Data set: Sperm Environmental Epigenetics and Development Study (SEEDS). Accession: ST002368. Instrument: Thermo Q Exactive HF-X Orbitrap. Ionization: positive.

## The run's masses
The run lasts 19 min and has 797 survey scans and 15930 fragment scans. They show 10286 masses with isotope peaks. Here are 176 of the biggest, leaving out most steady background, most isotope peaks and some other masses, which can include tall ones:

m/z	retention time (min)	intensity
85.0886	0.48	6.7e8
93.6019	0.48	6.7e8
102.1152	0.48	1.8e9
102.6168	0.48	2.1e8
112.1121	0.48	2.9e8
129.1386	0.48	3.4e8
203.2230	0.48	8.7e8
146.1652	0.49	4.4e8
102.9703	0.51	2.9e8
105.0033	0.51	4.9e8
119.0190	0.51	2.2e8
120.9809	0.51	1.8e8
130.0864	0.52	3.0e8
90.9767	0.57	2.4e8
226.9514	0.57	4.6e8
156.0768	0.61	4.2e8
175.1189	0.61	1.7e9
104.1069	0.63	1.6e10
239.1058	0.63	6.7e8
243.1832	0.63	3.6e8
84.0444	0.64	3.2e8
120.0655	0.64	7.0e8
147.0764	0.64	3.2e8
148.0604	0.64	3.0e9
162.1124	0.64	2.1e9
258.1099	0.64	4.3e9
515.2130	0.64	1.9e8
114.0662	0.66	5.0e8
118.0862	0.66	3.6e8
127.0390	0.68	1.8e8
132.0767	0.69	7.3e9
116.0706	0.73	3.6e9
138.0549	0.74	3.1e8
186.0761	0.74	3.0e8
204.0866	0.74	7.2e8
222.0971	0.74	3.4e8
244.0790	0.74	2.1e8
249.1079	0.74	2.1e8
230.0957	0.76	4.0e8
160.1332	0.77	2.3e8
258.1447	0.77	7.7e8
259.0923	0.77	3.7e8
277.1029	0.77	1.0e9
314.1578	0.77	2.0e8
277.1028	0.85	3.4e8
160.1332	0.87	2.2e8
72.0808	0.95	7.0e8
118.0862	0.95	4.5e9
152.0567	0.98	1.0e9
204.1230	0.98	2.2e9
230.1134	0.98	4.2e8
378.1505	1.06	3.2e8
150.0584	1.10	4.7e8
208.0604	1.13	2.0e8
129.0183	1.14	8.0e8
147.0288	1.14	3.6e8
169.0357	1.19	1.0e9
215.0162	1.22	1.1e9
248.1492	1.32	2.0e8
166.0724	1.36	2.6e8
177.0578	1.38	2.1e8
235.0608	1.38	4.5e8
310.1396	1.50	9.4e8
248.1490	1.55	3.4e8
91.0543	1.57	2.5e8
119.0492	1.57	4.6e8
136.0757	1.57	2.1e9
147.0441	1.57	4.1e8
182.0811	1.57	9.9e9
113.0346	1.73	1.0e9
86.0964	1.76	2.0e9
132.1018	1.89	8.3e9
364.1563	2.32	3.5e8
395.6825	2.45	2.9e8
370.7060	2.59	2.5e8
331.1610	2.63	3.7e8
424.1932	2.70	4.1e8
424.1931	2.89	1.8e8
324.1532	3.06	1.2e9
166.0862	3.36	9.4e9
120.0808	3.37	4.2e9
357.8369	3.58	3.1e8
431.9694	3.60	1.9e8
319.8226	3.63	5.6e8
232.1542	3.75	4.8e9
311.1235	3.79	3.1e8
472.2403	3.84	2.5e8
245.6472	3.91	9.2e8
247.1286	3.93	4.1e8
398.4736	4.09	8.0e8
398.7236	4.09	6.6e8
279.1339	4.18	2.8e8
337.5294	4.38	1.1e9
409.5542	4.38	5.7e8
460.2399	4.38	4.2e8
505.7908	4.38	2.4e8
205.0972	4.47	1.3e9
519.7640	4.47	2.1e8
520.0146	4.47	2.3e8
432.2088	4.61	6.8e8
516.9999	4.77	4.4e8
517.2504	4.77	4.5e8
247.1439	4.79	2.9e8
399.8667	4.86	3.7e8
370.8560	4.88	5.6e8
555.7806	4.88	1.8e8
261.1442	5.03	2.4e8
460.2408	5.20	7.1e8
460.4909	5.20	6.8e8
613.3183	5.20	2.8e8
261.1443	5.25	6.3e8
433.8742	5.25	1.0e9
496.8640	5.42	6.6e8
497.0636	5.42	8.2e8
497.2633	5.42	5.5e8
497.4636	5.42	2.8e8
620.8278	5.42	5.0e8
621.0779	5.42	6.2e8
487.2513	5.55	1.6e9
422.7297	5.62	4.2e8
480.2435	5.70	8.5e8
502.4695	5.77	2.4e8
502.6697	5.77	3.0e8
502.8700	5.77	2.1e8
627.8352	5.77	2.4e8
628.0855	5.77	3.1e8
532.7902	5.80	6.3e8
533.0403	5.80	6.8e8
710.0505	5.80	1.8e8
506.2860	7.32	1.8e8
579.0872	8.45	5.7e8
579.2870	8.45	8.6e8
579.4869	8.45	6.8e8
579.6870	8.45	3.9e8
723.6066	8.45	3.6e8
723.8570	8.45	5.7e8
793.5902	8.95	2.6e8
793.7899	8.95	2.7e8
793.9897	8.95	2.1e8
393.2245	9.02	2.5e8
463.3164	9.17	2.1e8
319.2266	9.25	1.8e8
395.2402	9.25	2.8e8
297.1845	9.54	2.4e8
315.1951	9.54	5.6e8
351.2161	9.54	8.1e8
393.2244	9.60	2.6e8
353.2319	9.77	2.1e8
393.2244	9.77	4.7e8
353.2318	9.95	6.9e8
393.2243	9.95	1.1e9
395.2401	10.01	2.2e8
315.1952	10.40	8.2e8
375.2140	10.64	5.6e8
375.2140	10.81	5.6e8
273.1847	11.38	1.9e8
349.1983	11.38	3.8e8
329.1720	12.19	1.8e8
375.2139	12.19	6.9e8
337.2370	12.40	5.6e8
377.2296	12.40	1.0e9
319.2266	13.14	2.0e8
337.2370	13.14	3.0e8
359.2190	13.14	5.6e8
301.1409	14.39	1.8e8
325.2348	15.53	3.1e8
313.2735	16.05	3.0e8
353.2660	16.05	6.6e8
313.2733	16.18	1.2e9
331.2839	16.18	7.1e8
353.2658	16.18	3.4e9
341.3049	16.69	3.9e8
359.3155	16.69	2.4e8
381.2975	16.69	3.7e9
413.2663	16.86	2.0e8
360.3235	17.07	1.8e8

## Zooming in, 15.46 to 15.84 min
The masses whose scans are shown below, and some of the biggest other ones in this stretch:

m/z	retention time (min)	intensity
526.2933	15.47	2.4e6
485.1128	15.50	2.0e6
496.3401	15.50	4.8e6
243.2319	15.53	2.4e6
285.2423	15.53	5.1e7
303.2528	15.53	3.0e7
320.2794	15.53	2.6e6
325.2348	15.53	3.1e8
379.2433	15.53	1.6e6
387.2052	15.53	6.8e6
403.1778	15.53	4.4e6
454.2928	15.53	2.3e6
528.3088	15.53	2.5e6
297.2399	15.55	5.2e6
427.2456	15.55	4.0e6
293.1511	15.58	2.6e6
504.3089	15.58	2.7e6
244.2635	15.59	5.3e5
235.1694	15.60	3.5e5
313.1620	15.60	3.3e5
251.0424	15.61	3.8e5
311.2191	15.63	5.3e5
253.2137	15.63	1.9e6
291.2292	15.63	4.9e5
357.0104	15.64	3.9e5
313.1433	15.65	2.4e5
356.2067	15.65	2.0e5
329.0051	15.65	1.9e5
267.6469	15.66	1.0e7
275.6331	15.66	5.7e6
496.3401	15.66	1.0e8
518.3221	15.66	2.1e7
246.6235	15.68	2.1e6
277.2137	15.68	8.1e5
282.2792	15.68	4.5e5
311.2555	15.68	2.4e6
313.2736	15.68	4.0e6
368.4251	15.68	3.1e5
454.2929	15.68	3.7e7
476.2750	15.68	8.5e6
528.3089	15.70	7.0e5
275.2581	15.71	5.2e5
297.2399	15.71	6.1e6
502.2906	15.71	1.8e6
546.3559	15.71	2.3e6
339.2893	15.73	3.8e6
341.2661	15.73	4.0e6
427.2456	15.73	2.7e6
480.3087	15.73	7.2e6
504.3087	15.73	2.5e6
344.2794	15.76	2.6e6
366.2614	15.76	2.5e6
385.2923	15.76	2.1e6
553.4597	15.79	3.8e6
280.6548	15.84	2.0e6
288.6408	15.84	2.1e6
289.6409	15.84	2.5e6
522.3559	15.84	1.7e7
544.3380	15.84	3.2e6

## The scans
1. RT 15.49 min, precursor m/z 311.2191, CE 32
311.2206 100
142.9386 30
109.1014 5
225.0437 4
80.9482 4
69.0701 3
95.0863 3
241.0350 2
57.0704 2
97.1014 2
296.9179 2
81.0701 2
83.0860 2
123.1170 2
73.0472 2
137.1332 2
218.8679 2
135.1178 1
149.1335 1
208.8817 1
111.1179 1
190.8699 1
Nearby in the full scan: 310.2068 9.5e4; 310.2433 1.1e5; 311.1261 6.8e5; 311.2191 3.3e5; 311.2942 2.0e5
Ion formula probably C16H32NaO4+. This scan alone may not settle the call. The spectrum may be mixed.

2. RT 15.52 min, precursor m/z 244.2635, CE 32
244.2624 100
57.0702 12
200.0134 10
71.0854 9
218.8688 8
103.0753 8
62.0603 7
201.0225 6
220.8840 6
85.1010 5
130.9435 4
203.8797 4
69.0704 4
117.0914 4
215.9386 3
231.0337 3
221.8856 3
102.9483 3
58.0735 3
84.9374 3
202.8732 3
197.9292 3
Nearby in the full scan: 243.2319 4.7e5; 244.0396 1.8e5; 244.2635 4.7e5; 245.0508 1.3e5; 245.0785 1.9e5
C15H34NO+; most likely C15H33NO as [M+H]+. No structure assigned.

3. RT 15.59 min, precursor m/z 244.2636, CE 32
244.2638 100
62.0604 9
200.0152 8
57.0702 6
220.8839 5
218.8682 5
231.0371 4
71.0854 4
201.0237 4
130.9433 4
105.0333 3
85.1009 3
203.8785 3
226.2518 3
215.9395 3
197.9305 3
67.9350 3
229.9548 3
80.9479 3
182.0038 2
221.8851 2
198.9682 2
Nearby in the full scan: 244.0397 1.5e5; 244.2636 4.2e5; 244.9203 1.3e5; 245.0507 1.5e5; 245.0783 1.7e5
C15H34NO+; most likely C15H33NO as [M+H]+. No structure assigned.

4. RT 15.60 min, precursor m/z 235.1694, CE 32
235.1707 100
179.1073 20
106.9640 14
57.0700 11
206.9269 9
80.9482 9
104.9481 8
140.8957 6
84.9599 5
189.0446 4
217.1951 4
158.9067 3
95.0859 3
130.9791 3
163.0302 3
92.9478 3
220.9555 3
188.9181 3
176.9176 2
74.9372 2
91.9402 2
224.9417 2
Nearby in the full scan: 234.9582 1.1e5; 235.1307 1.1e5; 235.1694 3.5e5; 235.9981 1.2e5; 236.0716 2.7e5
The ion is C15H23O2+. The spectrum may be mixed.

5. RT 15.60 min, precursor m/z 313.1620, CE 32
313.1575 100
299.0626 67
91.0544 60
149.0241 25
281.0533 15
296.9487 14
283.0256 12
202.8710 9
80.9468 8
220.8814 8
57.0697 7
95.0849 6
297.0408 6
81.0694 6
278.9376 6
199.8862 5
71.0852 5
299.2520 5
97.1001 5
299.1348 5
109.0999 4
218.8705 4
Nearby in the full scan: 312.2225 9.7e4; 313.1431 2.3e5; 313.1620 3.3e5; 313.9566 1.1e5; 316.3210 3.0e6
Fragments with one fitting formula: 91.0544 C7H7+, 81.0694 C6H9+, 71.0852 C5H11+, 57.0697 C4H9+. The spectrum may be mixed.

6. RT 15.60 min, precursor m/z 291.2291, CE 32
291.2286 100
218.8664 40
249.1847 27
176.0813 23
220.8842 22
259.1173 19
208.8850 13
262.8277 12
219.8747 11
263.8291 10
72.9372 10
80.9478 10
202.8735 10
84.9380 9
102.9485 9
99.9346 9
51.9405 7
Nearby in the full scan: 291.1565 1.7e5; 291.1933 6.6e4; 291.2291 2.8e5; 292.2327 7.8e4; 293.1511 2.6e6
Ion formula probably C17H32NaO2+. Another ion of the same compound would help confirm this. The spectrum may be mixed.

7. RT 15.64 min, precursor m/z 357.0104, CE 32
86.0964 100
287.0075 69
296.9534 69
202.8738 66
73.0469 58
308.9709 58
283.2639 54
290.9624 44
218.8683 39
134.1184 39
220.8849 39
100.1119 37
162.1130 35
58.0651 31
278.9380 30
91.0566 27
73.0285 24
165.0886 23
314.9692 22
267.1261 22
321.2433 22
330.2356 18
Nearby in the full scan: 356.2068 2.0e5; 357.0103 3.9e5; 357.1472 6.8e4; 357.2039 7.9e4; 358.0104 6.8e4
Reads as inorganic or metal-containing ion. This scan alone may not settle the call. (p = 0.78)

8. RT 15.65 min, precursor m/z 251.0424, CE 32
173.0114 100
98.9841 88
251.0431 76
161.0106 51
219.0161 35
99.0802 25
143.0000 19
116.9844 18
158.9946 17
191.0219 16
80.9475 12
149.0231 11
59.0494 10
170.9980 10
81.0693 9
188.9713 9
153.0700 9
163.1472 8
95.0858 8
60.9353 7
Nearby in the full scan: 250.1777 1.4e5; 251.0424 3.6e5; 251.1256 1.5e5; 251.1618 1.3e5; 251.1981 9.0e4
Reads as metal adduct ion. (p = 0.53) The spectrum may be mixed.

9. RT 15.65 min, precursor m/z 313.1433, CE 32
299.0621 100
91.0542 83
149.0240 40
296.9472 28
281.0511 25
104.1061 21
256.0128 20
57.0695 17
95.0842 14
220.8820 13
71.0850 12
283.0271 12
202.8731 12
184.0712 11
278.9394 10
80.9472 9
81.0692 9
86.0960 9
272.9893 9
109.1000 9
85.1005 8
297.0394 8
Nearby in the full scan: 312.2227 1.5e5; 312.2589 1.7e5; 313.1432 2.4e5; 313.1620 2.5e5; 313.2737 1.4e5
Fragments with one fitting formula: 91.0542 C7H7+, 86.0960 C5H12N+, 71.0850 C5H11+, 57.0695 C4H9+. The spectrum may be mixed.

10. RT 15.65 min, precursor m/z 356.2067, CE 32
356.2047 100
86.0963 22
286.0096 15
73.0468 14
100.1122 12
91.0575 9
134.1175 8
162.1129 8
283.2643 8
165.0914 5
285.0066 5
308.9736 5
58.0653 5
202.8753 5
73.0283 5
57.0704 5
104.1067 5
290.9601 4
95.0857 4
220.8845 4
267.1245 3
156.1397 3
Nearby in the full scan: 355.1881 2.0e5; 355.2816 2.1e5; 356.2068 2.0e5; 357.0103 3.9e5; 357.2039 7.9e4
Fragments with one fitting formula: 165.0914 C10H13O2+, 162.1129 C7H16NO3+, 134.1175 C6H16NO2+, 104.1067 C5H14NO+, 100.1122 C6H14N+, 95.0857 C7H11+, 86.0963 C5H12N+, 73.0283 C3H5O2+, 58.0653 C3H8N+, 57.0704 C4H9+.

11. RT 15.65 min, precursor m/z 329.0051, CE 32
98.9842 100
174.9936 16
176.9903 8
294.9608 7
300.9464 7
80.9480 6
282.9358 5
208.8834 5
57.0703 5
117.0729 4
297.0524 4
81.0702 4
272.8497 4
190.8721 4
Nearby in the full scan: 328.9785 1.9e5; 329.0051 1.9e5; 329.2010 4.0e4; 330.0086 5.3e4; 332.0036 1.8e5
Reads as inorganic or metal-containing ion. (p = 0.80) The spectrum may be mixed.

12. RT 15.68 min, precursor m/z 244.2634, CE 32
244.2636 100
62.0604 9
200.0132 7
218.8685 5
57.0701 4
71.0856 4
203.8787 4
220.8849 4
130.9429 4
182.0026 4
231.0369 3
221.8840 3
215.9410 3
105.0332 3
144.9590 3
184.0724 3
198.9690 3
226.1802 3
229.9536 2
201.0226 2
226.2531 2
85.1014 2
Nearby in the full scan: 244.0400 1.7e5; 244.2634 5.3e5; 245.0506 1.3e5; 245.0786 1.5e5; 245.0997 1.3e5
Losses from the precursor: H2O to 226.2531. Fragments with one fitting formula: 85.1014 C6H13+, 71.0856 C5H11+, 62.0604 C2H8NO+, 57.0701 C4H9+.

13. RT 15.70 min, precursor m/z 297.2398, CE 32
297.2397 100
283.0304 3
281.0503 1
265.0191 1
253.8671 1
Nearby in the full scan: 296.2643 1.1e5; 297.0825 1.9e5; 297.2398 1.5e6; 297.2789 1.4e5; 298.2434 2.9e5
Ion formula probably C16H34NaO3+. Another ion of the same compound would help confirm this.

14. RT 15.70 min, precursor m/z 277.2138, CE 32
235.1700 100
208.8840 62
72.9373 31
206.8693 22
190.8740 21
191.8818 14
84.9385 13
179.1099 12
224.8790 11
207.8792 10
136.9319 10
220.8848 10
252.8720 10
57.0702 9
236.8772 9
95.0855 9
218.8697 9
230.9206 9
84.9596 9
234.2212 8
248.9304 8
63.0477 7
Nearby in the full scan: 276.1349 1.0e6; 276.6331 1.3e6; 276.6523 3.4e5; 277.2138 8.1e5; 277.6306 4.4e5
Ion formula probably C18H29O2+. The spectrum may be mixed.

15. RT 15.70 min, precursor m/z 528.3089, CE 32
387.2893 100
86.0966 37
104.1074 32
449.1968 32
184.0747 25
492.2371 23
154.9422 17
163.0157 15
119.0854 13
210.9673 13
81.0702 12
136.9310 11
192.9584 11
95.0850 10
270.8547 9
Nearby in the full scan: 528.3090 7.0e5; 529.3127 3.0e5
Ion formula probably C27H47NO7P+. (p = 0.65). Likely class: Glycerophospholipids.
Peak formulas, by exact mass: 387.2893 = C25H39O3+; 163.0157 = C5H8O4P+; 119.0854 = C9H11+; 104.1074 = C5H14NO+; 95.0850 = C7H11+; 86.0966 = C5H12N+; 81.0702 = C6H9+

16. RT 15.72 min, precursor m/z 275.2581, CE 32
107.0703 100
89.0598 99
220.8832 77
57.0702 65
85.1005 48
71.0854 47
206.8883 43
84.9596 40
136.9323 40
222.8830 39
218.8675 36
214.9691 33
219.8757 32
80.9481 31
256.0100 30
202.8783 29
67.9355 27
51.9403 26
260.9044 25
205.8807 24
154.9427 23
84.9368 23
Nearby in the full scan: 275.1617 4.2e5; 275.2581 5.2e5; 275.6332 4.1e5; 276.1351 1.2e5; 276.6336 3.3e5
C16H35O3+; most likely C16H34O3 as [M+H]+. No structure assigned. The spectrum may be mixed.

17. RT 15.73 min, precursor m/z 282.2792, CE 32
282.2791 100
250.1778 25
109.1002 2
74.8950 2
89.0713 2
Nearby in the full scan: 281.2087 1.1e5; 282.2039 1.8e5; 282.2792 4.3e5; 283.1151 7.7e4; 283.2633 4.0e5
Ion formula probably C18H36NO+.

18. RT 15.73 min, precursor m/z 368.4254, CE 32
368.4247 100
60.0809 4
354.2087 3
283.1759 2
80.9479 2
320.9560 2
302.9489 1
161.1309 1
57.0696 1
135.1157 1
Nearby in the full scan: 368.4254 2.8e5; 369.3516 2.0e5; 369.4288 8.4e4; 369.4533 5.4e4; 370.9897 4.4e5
Ion formula probably C25H54N+. This scan alone may not settle the call.

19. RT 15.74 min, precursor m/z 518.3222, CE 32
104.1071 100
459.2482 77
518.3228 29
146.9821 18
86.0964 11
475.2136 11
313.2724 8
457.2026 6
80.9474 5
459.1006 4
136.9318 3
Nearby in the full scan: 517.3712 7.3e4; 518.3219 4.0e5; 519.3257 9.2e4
Lipid LPC 16:0 (C24H50NO7P, [M+Na]+), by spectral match.
Peak formulas, by exact mass: 518.3228 = precursor; 459.2482 = C21H41NaO7P+ (loss of C3H9N); 146.9821 = C2H5NaO4P+; 104.1071 = C5H14NO+; 86.0964 = C5H12N+

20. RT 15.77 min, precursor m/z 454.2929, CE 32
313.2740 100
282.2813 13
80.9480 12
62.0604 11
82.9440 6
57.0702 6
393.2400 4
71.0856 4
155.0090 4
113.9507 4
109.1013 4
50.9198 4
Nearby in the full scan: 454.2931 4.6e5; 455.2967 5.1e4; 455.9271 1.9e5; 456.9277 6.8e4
Lipid: LPE 16:0 (C21H44NO7P, [M+H]+).
Peak formulas, by exact mass: 393.2400 = C19H38O6P+ (loss of C2H7NO); 313.2740 = C19H37O3+; 71.0856 = C5H11+; 62.0604 = C2H8NO+; 57.0702 = C4H9+

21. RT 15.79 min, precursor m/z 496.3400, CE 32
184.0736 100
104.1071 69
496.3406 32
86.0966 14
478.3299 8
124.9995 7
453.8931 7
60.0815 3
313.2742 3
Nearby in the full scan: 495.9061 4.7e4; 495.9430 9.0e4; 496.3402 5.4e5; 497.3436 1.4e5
Comes out with scan 19, and together they fit one molecule, C24H50NO7P, as [M+Na]+ there and [M+H]+ here. Level 3: LPC 16:0 | C24H50NO7P | [M+H]+.
Peak formulas, by exact mass: 496.3406 = precursor; 478.3299 = C24H49NO6P+ (loss of H2O); 184.0736 = C5H15NO4P+; 124.9995 = C2H6O4P+; 104.1071 = C5H14NO+; 86.0966 = C5H12N+

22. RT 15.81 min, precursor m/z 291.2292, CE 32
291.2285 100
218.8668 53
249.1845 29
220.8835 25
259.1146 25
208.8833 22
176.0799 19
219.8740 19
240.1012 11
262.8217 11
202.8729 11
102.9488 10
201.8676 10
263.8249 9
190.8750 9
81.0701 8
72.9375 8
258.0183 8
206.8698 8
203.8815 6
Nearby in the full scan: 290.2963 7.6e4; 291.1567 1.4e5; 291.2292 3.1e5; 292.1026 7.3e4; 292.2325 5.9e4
The ion is C17H32NaO2+. Another ion of the same compound would help confirm this.

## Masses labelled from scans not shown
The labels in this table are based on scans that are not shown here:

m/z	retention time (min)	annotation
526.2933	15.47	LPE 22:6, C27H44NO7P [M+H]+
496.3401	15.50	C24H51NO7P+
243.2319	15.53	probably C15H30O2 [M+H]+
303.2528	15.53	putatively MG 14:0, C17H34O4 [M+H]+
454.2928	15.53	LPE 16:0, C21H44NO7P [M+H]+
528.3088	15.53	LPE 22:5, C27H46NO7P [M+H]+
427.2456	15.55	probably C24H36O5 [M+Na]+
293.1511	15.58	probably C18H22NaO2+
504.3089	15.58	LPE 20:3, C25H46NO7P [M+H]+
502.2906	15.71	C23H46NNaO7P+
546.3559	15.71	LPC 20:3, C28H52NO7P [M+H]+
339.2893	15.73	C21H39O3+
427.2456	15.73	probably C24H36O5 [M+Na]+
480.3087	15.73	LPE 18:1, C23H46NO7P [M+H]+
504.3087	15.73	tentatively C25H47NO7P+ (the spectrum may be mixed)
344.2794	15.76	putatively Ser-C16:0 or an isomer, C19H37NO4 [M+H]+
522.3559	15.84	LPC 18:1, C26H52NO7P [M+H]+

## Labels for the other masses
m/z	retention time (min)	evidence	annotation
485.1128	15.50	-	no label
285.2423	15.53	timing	probably [M+H-H2O]+ of the molecule that gives 303.2528 (putatively MG 14:0)
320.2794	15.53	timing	probably [M+NH4]+ of the molecule that gives 303.2528 (putatively MG 14:0)
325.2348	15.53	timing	probably [M+Na]+ of the molecule that gives 303.2528 (putatively MG 14:0)
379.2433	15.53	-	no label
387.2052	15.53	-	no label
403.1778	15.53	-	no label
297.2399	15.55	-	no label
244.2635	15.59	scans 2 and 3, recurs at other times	probably C15H33NO [M+H]+ (perhaps background, or a peak's tail)
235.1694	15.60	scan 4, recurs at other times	probably C15H23O2+ (the spectrum may be mixed) (perhaps background, or a peak's tail)
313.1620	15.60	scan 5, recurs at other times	no label (perhaps background, or a peak's tail)
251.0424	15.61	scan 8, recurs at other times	probably a metal adduct ion (perhaps background, or a peak's tail)
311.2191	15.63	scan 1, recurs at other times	tentatively C16H32NaO4+ (the spectrum may be mixed) (perhaps background, or a peak's tail)
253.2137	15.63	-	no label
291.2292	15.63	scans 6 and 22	tentatively C17H32NaO2+ (the spectrum may be mixed)
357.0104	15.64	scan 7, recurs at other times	probably an inorganic or metal-containing ion (perhaps background, or a peak's tail)
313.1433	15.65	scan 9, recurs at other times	no label (perhaps background, or a peak's tail)
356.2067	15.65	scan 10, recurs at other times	no label (perhaps background, or a peak's tail)
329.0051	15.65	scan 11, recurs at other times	probably an inorganic or metal-containing ion (perhaps background, or a peak's tail)
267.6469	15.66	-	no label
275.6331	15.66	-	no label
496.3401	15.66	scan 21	LPC 16:0, C24H50NO7P [M+H]+
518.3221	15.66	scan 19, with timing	probably [M+Na]+ of the molecule that gives 496.3401 (LPC 16:0)
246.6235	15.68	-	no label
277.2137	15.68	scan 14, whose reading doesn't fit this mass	no label
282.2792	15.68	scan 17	tentatively C18H36NO+
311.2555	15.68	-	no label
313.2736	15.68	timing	probably an in-source fragment of the molecule that gives 454.2929 (LPE 16:0)
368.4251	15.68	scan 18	tentatively C25H54N+
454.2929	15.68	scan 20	LPE 16:0, C21H44NO7P [M+H]+
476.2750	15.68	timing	probably [M+Na]+ of the molecule that gives 454.2929 (LPE 16:0)
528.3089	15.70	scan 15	tentatively C27H47NO7P+
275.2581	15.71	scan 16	probably C16H34O3 [M+H]+ (the spectrum may be mixed)
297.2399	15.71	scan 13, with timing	probably [M+Na]+ of the molecule that gives 275.2581 (C16H34O3)
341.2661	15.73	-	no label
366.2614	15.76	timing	probably [M+Na]+ of the molecule that gives 344.2794 (putatively Ser-C16:0 or an isomer)
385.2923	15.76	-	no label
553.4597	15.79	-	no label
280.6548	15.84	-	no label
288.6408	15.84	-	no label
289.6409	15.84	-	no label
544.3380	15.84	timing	probably [M+Na]+ of the molecule that gives 522.3559 (LPC 18:1)

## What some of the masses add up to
- At 15.53 min, 4 masses probably come from one molecule, putatively MG 14:0 (C17H34O4): 303.2528 [M+H]+, 325.2348 [M+Na]+, 320.2794 [M+NH4]+ and 285.2423 [M+H-H2O]+.
- At 15.66 min, 2 masses probably come from one molecule, LPC 16:0 (C24H50NO7P): 496.3401 [M+H]+ and 518.3221 [M+Na]+.
- At 15.68 min, 3 masses probably come from one molecule, LPE 16:0 (C21H44NO7P): 454.2929 [M+H]+, 476.2750 [M+Na]+ and 313.2736 fragment.
- At 15.71 min, 2 masses probably come from one molecule, C16H34O3: 275.2581 [M+H]+ and 297.2399 [M+Na]+.
- At 15.76 min, 2 masses probably come from one molecule, putatively Ser-C16:0 or an isomer (C19H37NO4): 344.2794 [M+H]+ and 366.2614 [M+Na]+.
- At 15.84 min, 2 masses probably come from one molecule, LPC 18:1 (C26H52NO7P): 522.3559 [M+H]+ and 544.3380 [M+Na]+.